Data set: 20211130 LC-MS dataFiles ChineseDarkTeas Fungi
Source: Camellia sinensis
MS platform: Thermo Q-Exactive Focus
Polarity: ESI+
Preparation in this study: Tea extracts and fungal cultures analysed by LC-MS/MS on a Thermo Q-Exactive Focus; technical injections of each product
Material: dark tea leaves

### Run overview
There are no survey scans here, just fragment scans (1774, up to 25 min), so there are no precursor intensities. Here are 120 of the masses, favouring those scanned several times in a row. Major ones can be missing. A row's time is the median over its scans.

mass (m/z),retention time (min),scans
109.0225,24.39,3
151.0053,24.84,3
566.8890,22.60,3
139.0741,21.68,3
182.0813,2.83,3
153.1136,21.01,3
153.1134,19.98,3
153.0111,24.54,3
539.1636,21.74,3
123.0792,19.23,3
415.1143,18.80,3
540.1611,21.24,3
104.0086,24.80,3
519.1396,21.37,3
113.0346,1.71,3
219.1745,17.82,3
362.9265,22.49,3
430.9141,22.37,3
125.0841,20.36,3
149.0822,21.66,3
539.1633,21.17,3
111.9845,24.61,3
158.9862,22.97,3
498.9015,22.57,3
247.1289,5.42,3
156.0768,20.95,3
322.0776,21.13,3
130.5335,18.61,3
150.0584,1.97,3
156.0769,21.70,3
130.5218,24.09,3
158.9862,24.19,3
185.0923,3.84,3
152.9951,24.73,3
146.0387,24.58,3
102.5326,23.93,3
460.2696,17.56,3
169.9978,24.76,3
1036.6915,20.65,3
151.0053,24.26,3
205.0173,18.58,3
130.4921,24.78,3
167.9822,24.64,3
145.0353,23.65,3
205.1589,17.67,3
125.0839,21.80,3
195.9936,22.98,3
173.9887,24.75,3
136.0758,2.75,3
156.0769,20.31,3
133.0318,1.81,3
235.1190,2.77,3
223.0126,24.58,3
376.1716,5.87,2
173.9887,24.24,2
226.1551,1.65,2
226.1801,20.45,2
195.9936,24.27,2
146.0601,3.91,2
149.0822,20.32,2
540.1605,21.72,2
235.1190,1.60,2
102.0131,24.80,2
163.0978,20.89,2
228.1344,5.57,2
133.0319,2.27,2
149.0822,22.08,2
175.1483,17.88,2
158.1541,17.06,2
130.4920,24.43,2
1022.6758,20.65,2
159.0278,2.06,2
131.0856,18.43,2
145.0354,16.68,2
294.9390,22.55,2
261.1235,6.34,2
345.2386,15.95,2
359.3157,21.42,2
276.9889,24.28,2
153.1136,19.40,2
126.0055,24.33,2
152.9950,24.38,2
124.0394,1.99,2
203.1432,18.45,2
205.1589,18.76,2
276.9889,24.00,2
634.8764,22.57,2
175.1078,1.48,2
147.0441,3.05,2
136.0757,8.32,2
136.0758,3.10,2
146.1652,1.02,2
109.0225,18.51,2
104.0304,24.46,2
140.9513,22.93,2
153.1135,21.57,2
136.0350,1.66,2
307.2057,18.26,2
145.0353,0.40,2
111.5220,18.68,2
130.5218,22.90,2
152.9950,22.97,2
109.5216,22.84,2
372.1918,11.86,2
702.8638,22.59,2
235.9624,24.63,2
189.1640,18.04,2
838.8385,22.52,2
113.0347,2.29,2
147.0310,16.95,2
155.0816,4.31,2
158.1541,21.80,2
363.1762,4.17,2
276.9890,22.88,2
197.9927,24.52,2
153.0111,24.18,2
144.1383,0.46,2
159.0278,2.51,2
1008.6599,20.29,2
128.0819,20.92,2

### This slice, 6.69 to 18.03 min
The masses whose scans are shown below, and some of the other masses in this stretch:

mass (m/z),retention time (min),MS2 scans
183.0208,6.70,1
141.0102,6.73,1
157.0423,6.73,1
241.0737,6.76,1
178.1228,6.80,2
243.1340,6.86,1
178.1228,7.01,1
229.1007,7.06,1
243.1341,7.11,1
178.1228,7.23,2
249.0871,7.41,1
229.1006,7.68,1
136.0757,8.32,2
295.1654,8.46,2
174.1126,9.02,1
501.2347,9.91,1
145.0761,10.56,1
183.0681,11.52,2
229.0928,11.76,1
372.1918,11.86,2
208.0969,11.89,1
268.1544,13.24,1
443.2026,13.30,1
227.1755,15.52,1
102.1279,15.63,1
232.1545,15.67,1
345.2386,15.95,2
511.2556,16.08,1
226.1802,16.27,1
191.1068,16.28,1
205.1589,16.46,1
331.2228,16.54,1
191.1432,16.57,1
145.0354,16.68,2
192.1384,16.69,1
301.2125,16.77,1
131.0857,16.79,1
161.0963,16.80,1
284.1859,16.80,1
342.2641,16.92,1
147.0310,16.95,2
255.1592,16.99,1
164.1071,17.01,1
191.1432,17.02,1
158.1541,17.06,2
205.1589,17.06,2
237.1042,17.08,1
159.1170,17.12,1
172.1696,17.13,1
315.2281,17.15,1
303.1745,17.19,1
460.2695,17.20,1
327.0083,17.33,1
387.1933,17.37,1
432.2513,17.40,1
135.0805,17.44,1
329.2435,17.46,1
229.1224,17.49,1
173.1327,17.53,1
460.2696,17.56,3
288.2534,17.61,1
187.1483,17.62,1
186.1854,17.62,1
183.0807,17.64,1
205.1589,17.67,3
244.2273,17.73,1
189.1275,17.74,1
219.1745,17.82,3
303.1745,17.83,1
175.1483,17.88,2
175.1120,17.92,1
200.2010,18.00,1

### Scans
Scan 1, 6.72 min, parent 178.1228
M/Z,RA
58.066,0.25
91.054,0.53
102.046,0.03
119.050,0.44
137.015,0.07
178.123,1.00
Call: Ion C11H16NO+, likely [M+H]+ of C11H15NO; structure open. Confidence 0.95.
Peak formulas, by exact mass:
58.066 = C3H8N+
91.054 = C7H7+ (loss of C4H9NO)
119.050 = C8H7O+ (loss of C3H9N)
178.123 = precursor

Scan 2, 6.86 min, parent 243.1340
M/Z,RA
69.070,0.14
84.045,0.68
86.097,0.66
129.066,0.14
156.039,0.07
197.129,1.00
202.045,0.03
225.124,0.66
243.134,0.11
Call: Ion C11H19N2O4+, likely [M+H]+ of C11H18N2O4; structure open. Confidence 0.84. Class: Carboxylic acids and derivatives.
Peak formulas, by exact mass:
69.070 = C5H9+
84.045 = C4H6NO+
86.097 = C5H12N+
129.066 = C5H9N2O2+
197.129 = C10H17N2O2+ (loss of CH2O2)
225.124 = C11H17N2O3+ (loss of H2O)
243.134 = precursor
Chance of each structure for C11H18N2O4 [M+H]+:
3-(5-butan-2-yl-3,6-dioxopiperazin-2-yl)propanoic acid, CCC(C)C1NC(=O)C(CCC(=O)O)NC1=O (0.04)
PyroglutamylIsoleucine, CCC(C)C(NC(=O)C1CCC(=O)N1)C(=O)O (0.04)
Pyroglutamylleucine, CC(C)CC(NC(=O)C1CCC(=O)N1)C(=O)O (0.04)
other (0.88)

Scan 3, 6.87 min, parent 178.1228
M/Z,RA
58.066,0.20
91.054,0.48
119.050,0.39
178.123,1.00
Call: The ion is C11H16NO+. Confidence 1.00.
Peak formulas, by exact mass:
58.066 = C3H8N+
91.054 = C7H7+ (loss of C4H9NO)
119.050 = C8H7O+ (loss of C3H9N)
178.123 = precursor
Chance of each structure for C11H16NO [M]+:
(3-formylphenyl)methyl-trimethylazanium, C[N+](C)(C)Cc1cccc(C=O)c1 (0.34)
(2-formylphenyl)methyl-trimethylazanium, C[N+](C)(C)Cc1ccccc1C=O (0.27)
trimethyl(phenacyl)azanium, C[N+](C)(C)CC(=O)c1ccccc1 (0.16)
(4-formylphenyl)methyl-trimethylazanium, C[N+](C)(C)Cc1ccc(C=O)cc1 (0.04)
other (0.19)

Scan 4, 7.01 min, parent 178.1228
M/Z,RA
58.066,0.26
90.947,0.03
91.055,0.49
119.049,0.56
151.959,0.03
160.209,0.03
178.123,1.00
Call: The ion is C11H16NO+. Confidence 1.00.
Peak formulas, by exact mass:
58.066 = C3H8N+
91.055 = C7H7+ (loss of C4H9NO)
119.049 = C8H7O+ (loss of C3H9N)
178.123 = precursor
Chance of each structure for C11H16NO [M]+:
(3-formylphenyl)methyl-trimethylazanium, C[N+](C)(C)Cc1cccc(C=O)c1 (0.34)
(2-formylphenyl)methyl-trimethylazanium, C[N+](C)(C)Cc1ccccc1C=O (0.27)
trimethyl(phenacyl)azanium, C[N+](C)(C)CC(=O)c1ccccc1 (0.16)
(4-formylphenyl)methyl-trimethylazanium, C[N+](C)(C)Cc1ccc(C=O)cc1 (0.04)
other (0.19)

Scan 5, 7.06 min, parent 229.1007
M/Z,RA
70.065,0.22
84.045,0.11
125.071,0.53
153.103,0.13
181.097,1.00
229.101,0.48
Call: The ion is C10H17N2O2S+. Confidence 1.00.
Peak formulas, by exact mass:
70.065 = C4H8N+
84.045 = C4H6NO+
125.071 = C6H9N2O+
153.103 = C8H13N2O+ (loss of C2H4OS)
181.097 = C9H13N2O2+ (loss of CH4S)
229.101 = precursor

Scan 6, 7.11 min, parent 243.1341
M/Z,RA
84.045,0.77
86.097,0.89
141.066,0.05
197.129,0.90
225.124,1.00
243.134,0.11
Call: Ion C11H19N2O4+, likely [M+H]+ of C11H18N2O4; structure open. Confidence 0.83. Class: Carboxylic acids and derivatives.
Peak formulas, by exact mass:
84.045 = C4H6NO+
86.097 = C5H12N+
141.066 = C6H9N2O2+
197.129 = C10H17N2O2+ (loss of CH2O2)
225.124 = C11H17N2O3+ (loss of H2O)
243.134 = precursor
Chance of each structure for C11H18N2O4 [M+H]+:
3-(5-butan-2-yl-3,6-dioxopiperazin-2-yl)propanoic acid, CCC(C)C1NC(=O)C(CCC(=O)O)NC1=O (0.04)
PyroglutamylIsoleucine, CCC(C)C(NC(=O)C1CCC(=O)N1)C(=O)O (0.04)
Pyroglutamylleucine, CC(C)CC(NC(=O)C1CCC(=O)N1)C(=O)O (0.04)
other (0.88)

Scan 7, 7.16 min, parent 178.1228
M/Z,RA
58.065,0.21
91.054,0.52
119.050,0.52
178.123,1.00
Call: The ion is C11H16NO+. Confidence 1.00. Class: Benzene and substituted derivatives.
Peak formulas, by exact mass:
58.065 = C3H8N+
91.054 = C7H7+ (loss of C4H9NO)
119.050 = C8H7O+ (loss of C3H9N)
178.123 = precursor
Chance of each structure for C11H16NO [M]+:
(3-formylphenyl)methyl-trimethylazanium, C[N+](C)(C)Cc1cccc(C=O)c1 (0.34)
(2-formylphenyl)methyl-trimethylazanium, C[N+](C)(C)Cc1ccccc1C=O (0.27)
trimethyl(phenacyl)azanium, C[N+](C)(C)CC(=O)c1ccccc1 (0.16)
(4-formylphenyl)methyl-trimethylazanium, C[N+](C)(C)Cc1ccc(C=O)cc1 (0.04)
other (0.19)

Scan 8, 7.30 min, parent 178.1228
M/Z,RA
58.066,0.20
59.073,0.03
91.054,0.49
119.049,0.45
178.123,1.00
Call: The ion is C11H16NO+. Confidence 1.00. Class: Benzene and substituted derivatives.
Peak formulas, by exact mass:
58.066 = C3H8N+
91.054 = C7H7+ (loss of C4H9NO)
119.049 = C8H7O+ (loss of C3H9N)
178.123 = precursor
Chance of each structure for C11H16NO [M]+:
(3-formylphenyl)methyl-trimethylazanium, C[N+](C)(C)Cc1cccc(C=O)c1 (0.34)
(2-formylphenyl)methyl-trimethylazanium, C[N+](C)(C)Cc1ccccc1C=O (0.27)
trimethyl(phenacyl)azanium, C[N+](C)(C)CC(=O)c1ccccc1 (0.16)
(4-formylphenyl)methyl-trimethylazanium, C[N+](C)(C)Cc1ccc(C=O)cc1 (0.04)
other (0.19)

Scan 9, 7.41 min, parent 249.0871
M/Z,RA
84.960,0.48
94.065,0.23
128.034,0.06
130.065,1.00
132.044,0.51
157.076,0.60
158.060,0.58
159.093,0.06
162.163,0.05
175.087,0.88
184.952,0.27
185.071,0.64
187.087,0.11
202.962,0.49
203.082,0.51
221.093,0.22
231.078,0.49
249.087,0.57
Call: The ion is C12H13N2O4+. Confidence 0.99.
Peak formulas, by exact mass:
94.065 = C6H8N+
128.034 = C5H6NO3+
130.065 = C9H8N+
132.044 = C8H6NO+
157.076 = C10H9N2+ (loss of C2H4O4)
158.060 = C10H8NO+ (loss of C2H5NO3)
159.093 = C10H11N2+ (loss of C2H2O4)
175.087 = C10H11N2O+ (loss of C2H2O3)
185.071 = C11H9N2O+ (loss of CH2O2 + H2O)
187.087 = C11H11N2O+ (loss of CH2O3)
203.082 = C11H11N2O2+ (loss of CH2O2)
221.093 = C11H13N2O3+ (loss of CO)
231.078 = C12H11N2O3+ (loss of H2O)
249.087 = precursor

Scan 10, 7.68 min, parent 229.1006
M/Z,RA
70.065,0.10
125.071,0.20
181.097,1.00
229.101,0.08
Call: The ion is C10H17N2O2S+. Confidence 1.00.
Peak formulas, by exact mass:
70.065 = C4H8N+
125.071 = C6H9N2O+
181.097 = C9H13N2O2+ (loss of CH4S)
229.101 = precursor

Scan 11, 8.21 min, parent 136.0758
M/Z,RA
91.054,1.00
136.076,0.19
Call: The ion is C8H10NO+. This ion alone may not settle the call. Confidence 0.94.
Peak formulas, by exact mass:
91.054 = C7H7+ (loss of CH3NO)
136.076 = precursor

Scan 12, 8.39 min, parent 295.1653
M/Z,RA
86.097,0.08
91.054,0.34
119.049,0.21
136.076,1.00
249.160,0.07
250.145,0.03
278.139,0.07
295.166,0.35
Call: [M+H]+, C15H22N2O4, C(=O)(NC(CC(C)C)C(=O)O)C(N)Cc1ccc(O)cc1, H-Tyr-Leu-OH [level 2] The spectrum does not separate it from H-Tyr-Ile-OH (CCC(C)C(NC(=O)C(N)Cc1ccc(O)cc1)C(=O)O).
Peak formulas, by exact mass:
86.097 = C5H12N+
91.054 = C7H7+
119.049 = C8H7O+
136.076 = C8H10NO+
249.160 = C14H21N2O2+ (loss of CH2O2)
250.145 = C14H20NO3+ (loss of CH3NO)
278.139 = C15H20NO4+ (loss of NH3)
295.166 = precursor

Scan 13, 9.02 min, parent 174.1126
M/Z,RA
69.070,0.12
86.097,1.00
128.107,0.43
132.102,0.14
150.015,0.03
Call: Ion C8H16NO3+, likely [M+H]+ of C8H15NO3; structure open. Confidence 0.99. Class: Carboxylic acids and derivatives.
Peak formulas, by exact mass:
69.070 = C5H9+
86.097 = C5H12N+ (loss of C3H4O3)
128.107 = C7H14NO+ (loss of CH2O2)
132.102 = C6H14NO2+ (loss of C2H2O)
Chance of each structure for C8H15NO3 [M+H]+:
N-acetyl-l-leucine, CC(=O)NC(CC(C)C)C(=O)O (0.19)
N-Acetyl-allo-isoleucine, CCC(C)C(NC(C)=O)C(=O)O (0.12)
N-acetyl-d-norleucine, CCCCC(NC(C)=O)C(=O)O (0.10)
other (0.59)

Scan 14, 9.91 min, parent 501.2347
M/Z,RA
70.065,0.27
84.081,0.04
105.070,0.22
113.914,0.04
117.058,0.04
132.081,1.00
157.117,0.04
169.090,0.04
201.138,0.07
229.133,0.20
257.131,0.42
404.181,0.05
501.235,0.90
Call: Tentative composition C25H33N4O7+. Confidence 0.66.
Peak formulas, by exact mass:
70.065 = C4H8N+
105.070 = C8H9+
132.081 = C9H10N+
201.138 = C13H17N2+
229.133 = C14H17N2O+
501.235 = precursor

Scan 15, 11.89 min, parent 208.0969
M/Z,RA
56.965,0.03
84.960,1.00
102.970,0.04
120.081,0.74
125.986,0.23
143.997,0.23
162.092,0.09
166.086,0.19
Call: Best structure, with high confidence: N-acetylphenylalanine, CC(=O)NC(Cc1ccccc1)C(=O)O (C11H13NO3, [M+H]+). Some main peaks are unassigned, so the spectrum may be mixed.

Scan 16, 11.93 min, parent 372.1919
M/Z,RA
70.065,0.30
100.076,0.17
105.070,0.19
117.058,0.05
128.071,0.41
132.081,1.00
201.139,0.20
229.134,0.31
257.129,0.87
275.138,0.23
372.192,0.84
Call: Ion C20H26N3O4+, likely [M+H]+ of C20H25N3O4; structure open. Confidence 0.73. Class: Carboxylic acids and derivatives.
Peak formulas, by exact mass:
70.065 = C4H8N+
100.076 = C5H10NO+
105.070 = C8H9+
128.071 = C6H10NO2+
132.081 = C9H10N+
201.139 = C13H17N2+
229.134 = C14H17N2O+
257.129 = C15H17N2O2+
372.192 = precursor

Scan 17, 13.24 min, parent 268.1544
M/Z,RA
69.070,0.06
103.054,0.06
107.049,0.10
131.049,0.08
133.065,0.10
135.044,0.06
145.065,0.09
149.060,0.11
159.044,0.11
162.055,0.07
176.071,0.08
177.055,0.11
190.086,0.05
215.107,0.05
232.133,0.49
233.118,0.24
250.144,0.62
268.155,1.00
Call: The ion is C14H22NO4+. Confidence 0.99.
Peak formulas, by exact mass:
69.070 = C5H9+
103.054 = C8H7+
107.049 = C7H7O+
131.049 = C9H7O+
133.065 = C9H9O+
135.044 = C8H7O2+
145.065 = C10H9O+
149.060 = C9H9O2+
190.086 = C11H12NO2+
215.107 = C14H15O2+ (loss of 2 H2O + NH3)
232.133 = C14H18NO2+ (loss of 2 H2O)
233.118 = C14H17O3+ (loss of H2O + NH3)
250.144 = C14H20NO3+ (loss of H2O)
268.155 = precursor

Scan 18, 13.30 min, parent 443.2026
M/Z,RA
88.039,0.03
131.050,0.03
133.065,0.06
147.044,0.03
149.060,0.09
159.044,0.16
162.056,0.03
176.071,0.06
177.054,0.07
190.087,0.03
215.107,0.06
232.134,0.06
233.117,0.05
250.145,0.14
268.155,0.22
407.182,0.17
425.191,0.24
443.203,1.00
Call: The ion is C20H31N2O9+. Confidence 0.97. Class: Carboxylic acids and derivatives.
Peak formulas, by exact mass:
88.039 = C3H6NO2+
131.050 = C9H7O+
133.065 = C9H9O+
147.044 = C9H7O2+
149.060 = C9H9O2+
159.044 = C10H7O2+
162.056 = C9H8NO2+
176.071 = C10H10NO2+
177.054 = C10H9O3+
190.087 = C11H12NO2+
215.107 = C14H15O2+
232.134 = C14H18NO2+
233.117 = C14H17O3+
250.145 = C14H20NO3+
268.155 = C14H22NO4+
407.182 = C20H27N2O7+ (loss of 2 H2O)
443.203 = precursor

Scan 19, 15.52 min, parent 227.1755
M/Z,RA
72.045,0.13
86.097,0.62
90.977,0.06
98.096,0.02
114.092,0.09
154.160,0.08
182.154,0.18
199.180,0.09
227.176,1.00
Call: The ion is C12H23N2O2+. Confidence 1.00. Class: Carboxylic acids and derivatives.
Peak formulas, by exact mass:
72.045 = C3H6NO+
86.097 = C5H12N+
114.092 = C6H12NO+
154.160 = C10H20N+ (loss of C2H3NO2)
182.154 = C11H20NO+ (loss of CH3NO)
199.180 = C11H23N2O+ (loss of CO)
227.176 = precursor

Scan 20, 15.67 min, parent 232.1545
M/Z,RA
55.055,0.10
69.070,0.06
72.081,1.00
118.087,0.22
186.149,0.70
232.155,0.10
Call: The ion is C11H22NO4+. Confidence 1.00.
Peak formulas, by exact mass:
55.055 = C4H7+
69.070 = C5H9+
72.081 = C4H10N+
118.087 = C5H12NO2+
186.149 = C10H20NO2+ (loss of CH2O2)
232.155 = precursor

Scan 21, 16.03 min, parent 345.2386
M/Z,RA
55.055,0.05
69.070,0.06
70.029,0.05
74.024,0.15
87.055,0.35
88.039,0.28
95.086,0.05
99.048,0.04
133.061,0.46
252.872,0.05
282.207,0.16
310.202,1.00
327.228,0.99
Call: Ion C17H33N2O5+, likely [M+H]+ of C17H32N2O5; structure open. Confidence 0.97. Class: Carboxylic acids and derivatives.
Peak formulas, by exact mass:
55.055 = C4H7+
69.070 = C5H9+
70.029 = C3H4NO+
74.024 = C2H4NO2+
87.055 = C3H7N2O+
88.039 = C3H6NO2+
95.086 = C7H11+
133.061 = C4H9N2O3+
282.207 = C16H28NO3+ (loss of CH5NO2)
310.202 = C17H28NO4+ (loss of H2O + NH3)
327.228 = C17H31N2O4+ (loss of H2O)

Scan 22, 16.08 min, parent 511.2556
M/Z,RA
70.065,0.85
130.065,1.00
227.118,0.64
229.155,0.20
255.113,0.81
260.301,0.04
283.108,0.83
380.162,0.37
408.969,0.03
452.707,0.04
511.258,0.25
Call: Ion C27H35N4O6+, likely [M+H]+ of C27H34N4O6; structure open. Confidence 0.94.
Peak formulas, by exact mass:
70.065 = C4H8N+
130.065 = C9H8N+
227.118 = C14H15N2O+
229.155 = C11H21N2O3+
255.113 = C15H15N2O2+
283.108 = C16H15N2O3+
380.162 = C21H22N3O4+
511.258 = precursor

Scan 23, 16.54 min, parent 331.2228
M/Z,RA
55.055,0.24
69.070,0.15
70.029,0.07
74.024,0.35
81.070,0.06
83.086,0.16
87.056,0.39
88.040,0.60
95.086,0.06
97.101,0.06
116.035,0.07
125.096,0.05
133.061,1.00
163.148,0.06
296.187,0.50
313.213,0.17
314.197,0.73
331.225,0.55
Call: Ion C16H31N2O5+, likely [M+H]+ of C16H30N2O5; structure open. Confidence 0.95. Class: Carboxylic acids and derivatives.
Peak formulas, by exact mass:
55.055 = C4H7+
69.070 = C5H9+
70.029 = C3H4NO+
74.024 = C2H4NO2+
81.070 = C6H9+
83.086 = C6H11+
87.056 = C3H7N2O+
88.040 = C3H6NO2+
95.086 = C7H11+
97.101 = C7H13+
116.035 = C4H6NO3+
125.096 = C8H13O+
133.061 = C4H9N2O3+
163.148 = C12H19+
296.187 = C16H26NO4+ (loss of H2O + NH3)
313.213 = C16H29N2O4+ (loss of H2O)
314.197 = C16H28NO5+ (loss of NH3)
331.225 = precursor

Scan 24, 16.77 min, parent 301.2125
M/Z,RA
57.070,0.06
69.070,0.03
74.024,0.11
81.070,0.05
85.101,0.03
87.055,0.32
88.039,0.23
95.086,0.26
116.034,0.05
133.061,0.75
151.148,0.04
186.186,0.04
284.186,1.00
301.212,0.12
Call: Ion C15H29N2O4+, likely [M+H]+ of C15H28N2O4; structure open. Confidence 0.96.
Peak formulas, by exact mass:
57.070 = C4H9+
74.024 = C2H4NO2+
81.070 = C6H9+
87.055 = C3H7N2O+
88.039 = C3H6NO2+
95.086 = C7H11+
116.034 = C4H6NO3+
133.061 = C4H9N2O3+
284.186 = C15H26NO4+ (loss of NH3)
301.212 = precursor

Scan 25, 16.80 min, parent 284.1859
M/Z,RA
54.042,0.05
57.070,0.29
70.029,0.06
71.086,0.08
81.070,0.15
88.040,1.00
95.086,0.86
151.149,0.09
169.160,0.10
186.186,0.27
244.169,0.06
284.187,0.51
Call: Comes out with scan 24, and together they fit one molecule, C15H28N2O4, as [M+H]+ there and [M+H-NH3]+ here. That would make the ion C15H26NO4+.
Peak formulas, by exact mass:
57.070 = C4H9+
70.029 = C3H4NO+
71.086 = C5H11+
81.070 = C6H9+
88.040 = C3H6NO2+
95.086 = C7H11+
151.149 = C11H19+
169.160 = C11H21O+
186.186 = C11H24NO+ (loss of C4H2O3)
284.187 = precursor

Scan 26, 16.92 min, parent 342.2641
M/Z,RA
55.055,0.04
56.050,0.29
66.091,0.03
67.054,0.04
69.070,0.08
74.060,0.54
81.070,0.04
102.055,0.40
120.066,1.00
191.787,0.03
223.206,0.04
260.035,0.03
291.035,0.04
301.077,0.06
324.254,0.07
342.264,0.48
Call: Lipid FA 15:1 amide of threonine (C19H35NO4, [M+H]+), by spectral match. The chain is known only by its carbons and double bonds.
Peak formulas, by exact mass:
55.055 = C4H7+
56.050 = C3H6N+
67.054 = C5H7+
69.070 = C5H9+
74.060 = C3H8NO+
81.070 = C6H9+
102.055 = C4H8NO2+
120.066 = C4H10NO3+
324.254 = C19H34NO3+ (loss of H2O)
342.264 = precursor

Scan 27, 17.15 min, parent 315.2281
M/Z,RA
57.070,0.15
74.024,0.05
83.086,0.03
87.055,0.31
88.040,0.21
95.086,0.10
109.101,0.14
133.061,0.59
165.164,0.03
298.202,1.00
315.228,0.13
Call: Ion C16H31N2O4+, likely [M+H]+ of C16H30N2O4; structure open. Confidence 0.96. Class: Carboxylic acids and derivatives.
Peak formulas, by exact mass:
57.070 = C4H9+
74.024 = C2H4NO2+
87.055 = C3H7N2O+
88.040 = C3H6NO2+
95.086 = C7H11+
109.101 = C8H13+
133.061 = C4H9N2O3+
298.202 = C16H28NO4+ (loss of NH3)
315.228 = precursor

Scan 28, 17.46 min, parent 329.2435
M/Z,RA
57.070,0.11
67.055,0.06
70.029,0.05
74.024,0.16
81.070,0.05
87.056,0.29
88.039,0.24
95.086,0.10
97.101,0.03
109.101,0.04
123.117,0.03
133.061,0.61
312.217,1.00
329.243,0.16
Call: Ion C17H33N2O4+, likely [M+H]+ of C17H32N2O4; structure open. Confidence 0.97. Class: Carboxylic acids and derivatives.
Peak formulas, by exact mass:
57.070 = C4H9+
67.055 = C5H7+
70.029 = C3H4NO+
74.024 = C2H4NO2+
81.070 = C6H9+
87.056 = C3H7N2O+
88.039 = C3H6NO2+
95.086 = C7H11+
109.101 = C8H13+
133.061 = C4H9N2O3+
312.217 = C17H30NO4+ (loss of NH3)
329.243 = precursor

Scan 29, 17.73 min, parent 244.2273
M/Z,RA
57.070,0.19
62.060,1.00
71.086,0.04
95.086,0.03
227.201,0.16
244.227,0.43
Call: Neutral formula C14H29NO2 ([M+H]+); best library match N-lauroylethanolamine, SMILES CCCCCCCCCCCC(=O)NCCO. Chain isomers are possible.
Peak formulas, by exact mass:
57.070 = C4H9+
62.060 = C2H8NO+
71.086 = C5H11+
95.086 = C7H11+
227.201 = C14H27O2+ (loss of NH3)
244.227 = precursor

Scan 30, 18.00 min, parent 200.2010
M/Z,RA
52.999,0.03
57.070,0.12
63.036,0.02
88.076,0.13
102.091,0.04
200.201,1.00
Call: Ion C12H26NO+, likely [M+H]+ of C12H25NO; structure open. Confidence 0.97.
Peak formulas, by exact mass:
57.070 = C4H9+
88.076 = C4H10NO+
102.091 = C5H12NO+ (loss of C7H14)
200.201 = precursor
Chance of each structure for C12H25NO [M+H]+:
Dodecanamide, CCCCCCCCCCCC(N)=O (0.31)
other (0.69)

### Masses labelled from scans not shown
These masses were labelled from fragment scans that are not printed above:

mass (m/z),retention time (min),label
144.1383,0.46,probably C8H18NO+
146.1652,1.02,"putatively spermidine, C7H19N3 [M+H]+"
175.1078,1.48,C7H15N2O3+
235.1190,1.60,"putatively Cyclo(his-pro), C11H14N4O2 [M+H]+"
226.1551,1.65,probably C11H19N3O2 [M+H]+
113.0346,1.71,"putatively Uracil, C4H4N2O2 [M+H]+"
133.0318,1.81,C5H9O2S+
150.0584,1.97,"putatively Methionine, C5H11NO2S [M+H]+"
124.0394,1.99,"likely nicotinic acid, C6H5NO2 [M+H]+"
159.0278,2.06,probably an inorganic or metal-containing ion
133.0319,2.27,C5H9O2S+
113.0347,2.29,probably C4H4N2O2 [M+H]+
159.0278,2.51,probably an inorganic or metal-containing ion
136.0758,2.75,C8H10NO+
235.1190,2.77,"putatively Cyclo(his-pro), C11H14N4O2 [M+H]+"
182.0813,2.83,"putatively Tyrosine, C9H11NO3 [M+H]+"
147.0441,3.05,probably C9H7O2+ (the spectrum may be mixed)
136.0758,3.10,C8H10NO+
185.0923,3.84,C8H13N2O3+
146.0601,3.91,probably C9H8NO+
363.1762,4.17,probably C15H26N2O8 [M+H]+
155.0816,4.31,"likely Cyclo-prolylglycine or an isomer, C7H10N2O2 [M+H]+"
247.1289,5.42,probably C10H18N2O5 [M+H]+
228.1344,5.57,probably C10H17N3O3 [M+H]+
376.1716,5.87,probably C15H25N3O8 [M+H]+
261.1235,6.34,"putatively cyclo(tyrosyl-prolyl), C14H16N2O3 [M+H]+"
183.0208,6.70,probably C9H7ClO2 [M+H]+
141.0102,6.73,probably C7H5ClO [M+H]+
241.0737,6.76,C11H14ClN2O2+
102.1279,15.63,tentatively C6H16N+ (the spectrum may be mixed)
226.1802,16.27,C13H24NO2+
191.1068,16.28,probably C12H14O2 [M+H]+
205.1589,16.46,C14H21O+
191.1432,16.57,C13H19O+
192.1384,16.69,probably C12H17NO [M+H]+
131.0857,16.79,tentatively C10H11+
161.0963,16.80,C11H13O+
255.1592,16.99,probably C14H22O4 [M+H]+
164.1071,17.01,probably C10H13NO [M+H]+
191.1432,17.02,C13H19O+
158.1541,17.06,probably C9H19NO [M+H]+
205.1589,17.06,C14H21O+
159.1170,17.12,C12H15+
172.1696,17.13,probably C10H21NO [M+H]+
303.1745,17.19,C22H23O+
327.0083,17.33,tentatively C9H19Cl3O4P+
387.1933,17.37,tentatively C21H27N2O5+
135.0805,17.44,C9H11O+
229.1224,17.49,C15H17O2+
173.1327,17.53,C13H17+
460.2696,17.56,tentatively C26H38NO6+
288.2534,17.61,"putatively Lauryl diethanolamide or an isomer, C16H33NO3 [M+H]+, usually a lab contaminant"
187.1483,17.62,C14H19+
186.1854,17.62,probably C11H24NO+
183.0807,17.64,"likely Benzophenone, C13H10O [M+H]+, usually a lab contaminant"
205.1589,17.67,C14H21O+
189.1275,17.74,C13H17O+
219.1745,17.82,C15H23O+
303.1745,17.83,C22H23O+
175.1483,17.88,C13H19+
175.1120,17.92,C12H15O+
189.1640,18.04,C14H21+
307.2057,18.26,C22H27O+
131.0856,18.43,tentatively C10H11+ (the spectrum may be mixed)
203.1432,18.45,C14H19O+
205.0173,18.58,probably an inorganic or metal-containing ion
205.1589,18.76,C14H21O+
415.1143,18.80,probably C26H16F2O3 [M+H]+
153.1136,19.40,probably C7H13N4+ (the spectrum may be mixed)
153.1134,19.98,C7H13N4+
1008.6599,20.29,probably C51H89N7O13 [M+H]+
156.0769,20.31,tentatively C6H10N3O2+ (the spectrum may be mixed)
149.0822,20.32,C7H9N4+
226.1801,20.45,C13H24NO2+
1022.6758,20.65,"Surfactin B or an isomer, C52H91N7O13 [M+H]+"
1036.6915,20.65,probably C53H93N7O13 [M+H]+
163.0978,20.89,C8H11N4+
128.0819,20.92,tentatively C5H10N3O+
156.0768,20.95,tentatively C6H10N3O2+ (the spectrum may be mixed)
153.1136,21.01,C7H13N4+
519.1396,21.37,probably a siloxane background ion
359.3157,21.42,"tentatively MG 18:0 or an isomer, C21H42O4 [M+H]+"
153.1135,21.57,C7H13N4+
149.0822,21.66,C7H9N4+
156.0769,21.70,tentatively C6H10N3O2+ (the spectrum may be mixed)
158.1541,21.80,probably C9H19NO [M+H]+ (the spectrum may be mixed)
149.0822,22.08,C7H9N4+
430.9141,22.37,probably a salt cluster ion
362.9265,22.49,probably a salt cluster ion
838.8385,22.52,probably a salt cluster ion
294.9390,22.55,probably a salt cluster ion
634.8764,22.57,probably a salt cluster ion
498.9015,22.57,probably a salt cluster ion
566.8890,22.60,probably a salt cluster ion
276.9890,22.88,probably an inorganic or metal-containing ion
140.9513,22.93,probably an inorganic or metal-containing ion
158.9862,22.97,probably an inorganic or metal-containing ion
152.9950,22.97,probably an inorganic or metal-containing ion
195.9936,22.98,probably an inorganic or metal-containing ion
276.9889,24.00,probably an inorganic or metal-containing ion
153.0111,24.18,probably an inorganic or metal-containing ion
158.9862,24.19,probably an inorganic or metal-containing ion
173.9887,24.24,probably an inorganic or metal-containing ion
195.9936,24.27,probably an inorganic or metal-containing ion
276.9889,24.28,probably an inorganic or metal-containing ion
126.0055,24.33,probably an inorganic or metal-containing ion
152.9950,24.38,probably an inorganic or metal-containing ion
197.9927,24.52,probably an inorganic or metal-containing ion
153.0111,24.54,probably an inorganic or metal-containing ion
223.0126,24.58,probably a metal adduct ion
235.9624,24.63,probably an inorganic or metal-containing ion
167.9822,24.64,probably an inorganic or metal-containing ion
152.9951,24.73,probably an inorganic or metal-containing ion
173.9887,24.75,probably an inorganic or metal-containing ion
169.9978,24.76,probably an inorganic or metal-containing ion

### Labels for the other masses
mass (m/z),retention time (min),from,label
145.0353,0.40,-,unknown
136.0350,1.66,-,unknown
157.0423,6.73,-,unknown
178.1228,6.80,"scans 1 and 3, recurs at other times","probably C11H15NO [M+H]+ (perhaps background, or a peak's tail)"
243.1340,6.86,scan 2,probably C11H18N2O4 [M+H]+
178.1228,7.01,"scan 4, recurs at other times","C11H16NO+ (perhaps background, or a peak's tail)"
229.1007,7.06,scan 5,C10H17N2O2S+
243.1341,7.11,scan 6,probably C11H18N2O4 [M+H]+
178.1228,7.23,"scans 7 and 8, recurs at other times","C11H16NO+ (perhaps background, or a peak's tail)"
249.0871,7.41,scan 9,C12H13N2O4+
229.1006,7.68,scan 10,C10H17N2O2S+
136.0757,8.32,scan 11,probably C8H10NO+
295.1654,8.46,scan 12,"putatively H-Tyr-Leu-OH or an isomer, C15H22N2O4 [M+H]+"
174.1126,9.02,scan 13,probably C8H15NO3 [M+H]+
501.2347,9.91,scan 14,tentatively C25H33N4O7+
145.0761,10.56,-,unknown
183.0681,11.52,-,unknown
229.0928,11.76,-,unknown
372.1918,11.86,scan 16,probably C20H25N3O4 [M+H]+
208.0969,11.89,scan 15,"likely N-acetylphenylalanine, C11H13NO3 [M+H]+ (the spectrum may be mixed)"
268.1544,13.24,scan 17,C14H22NO4+
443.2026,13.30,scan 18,C20H31N2O9+
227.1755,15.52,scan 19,C12H23N2O2+
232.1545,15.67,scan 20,C11H22NO4+
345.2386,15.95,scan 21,probably C17H32N2O5 [M+H]+
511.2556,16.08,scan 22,probably C27H34N4O6 [M+H]+
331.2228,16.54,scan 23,probably C16H30N2O5 [M+H]+
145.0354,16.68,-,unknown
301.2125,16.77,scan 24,probably C15H28N2O4 [M+H]+
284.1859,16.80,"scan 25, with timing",probably [M+H-NH3]+ of the molecule that gives 301.2125 (C15H28N2O4)
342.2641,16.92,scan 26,"putatively FA 15:1 amide of threonine, C19H35NO4 [M+H]+"
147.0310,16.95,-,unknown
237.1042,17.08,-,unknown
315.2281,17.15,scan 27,probably C16H30N2O4 [M+H]+
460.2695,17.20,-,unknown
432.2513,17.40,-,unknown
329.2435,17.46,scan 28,probably C17H32N2O4 [M+H]+
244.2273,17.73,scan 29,"putatively N-lauroylethanolamine or an isomer, C14H29NO2 [M+H]+"
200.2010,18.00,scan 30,probably C12H25NO [M+H]+
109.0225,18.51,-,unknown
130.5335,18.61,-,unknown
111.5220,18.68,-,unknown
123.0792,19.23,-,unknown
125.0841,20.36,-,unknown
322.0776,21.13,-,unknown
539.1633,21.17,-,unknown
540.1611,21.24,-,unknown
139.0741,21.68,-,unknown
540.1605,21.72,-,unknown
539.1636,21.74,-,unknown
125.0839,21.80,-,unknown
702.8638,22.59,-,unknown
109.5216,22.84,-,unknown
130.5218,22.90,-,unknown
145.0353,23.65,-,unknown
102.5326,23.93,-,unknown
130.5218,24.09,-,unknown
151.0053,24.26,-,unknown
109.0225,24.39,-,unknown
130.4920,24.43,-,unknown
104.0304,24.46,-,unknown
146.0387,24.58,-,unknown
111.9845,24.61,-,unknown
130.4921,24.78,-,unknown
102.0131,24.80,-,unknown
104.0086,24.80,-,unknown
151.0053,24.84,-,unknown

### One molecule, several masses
- At 16.77 min, 2 masses probably come from one molecule, C15H28N2O4: 301.2125 [M+H]+ and 284.1859 [M+H-NH3]+.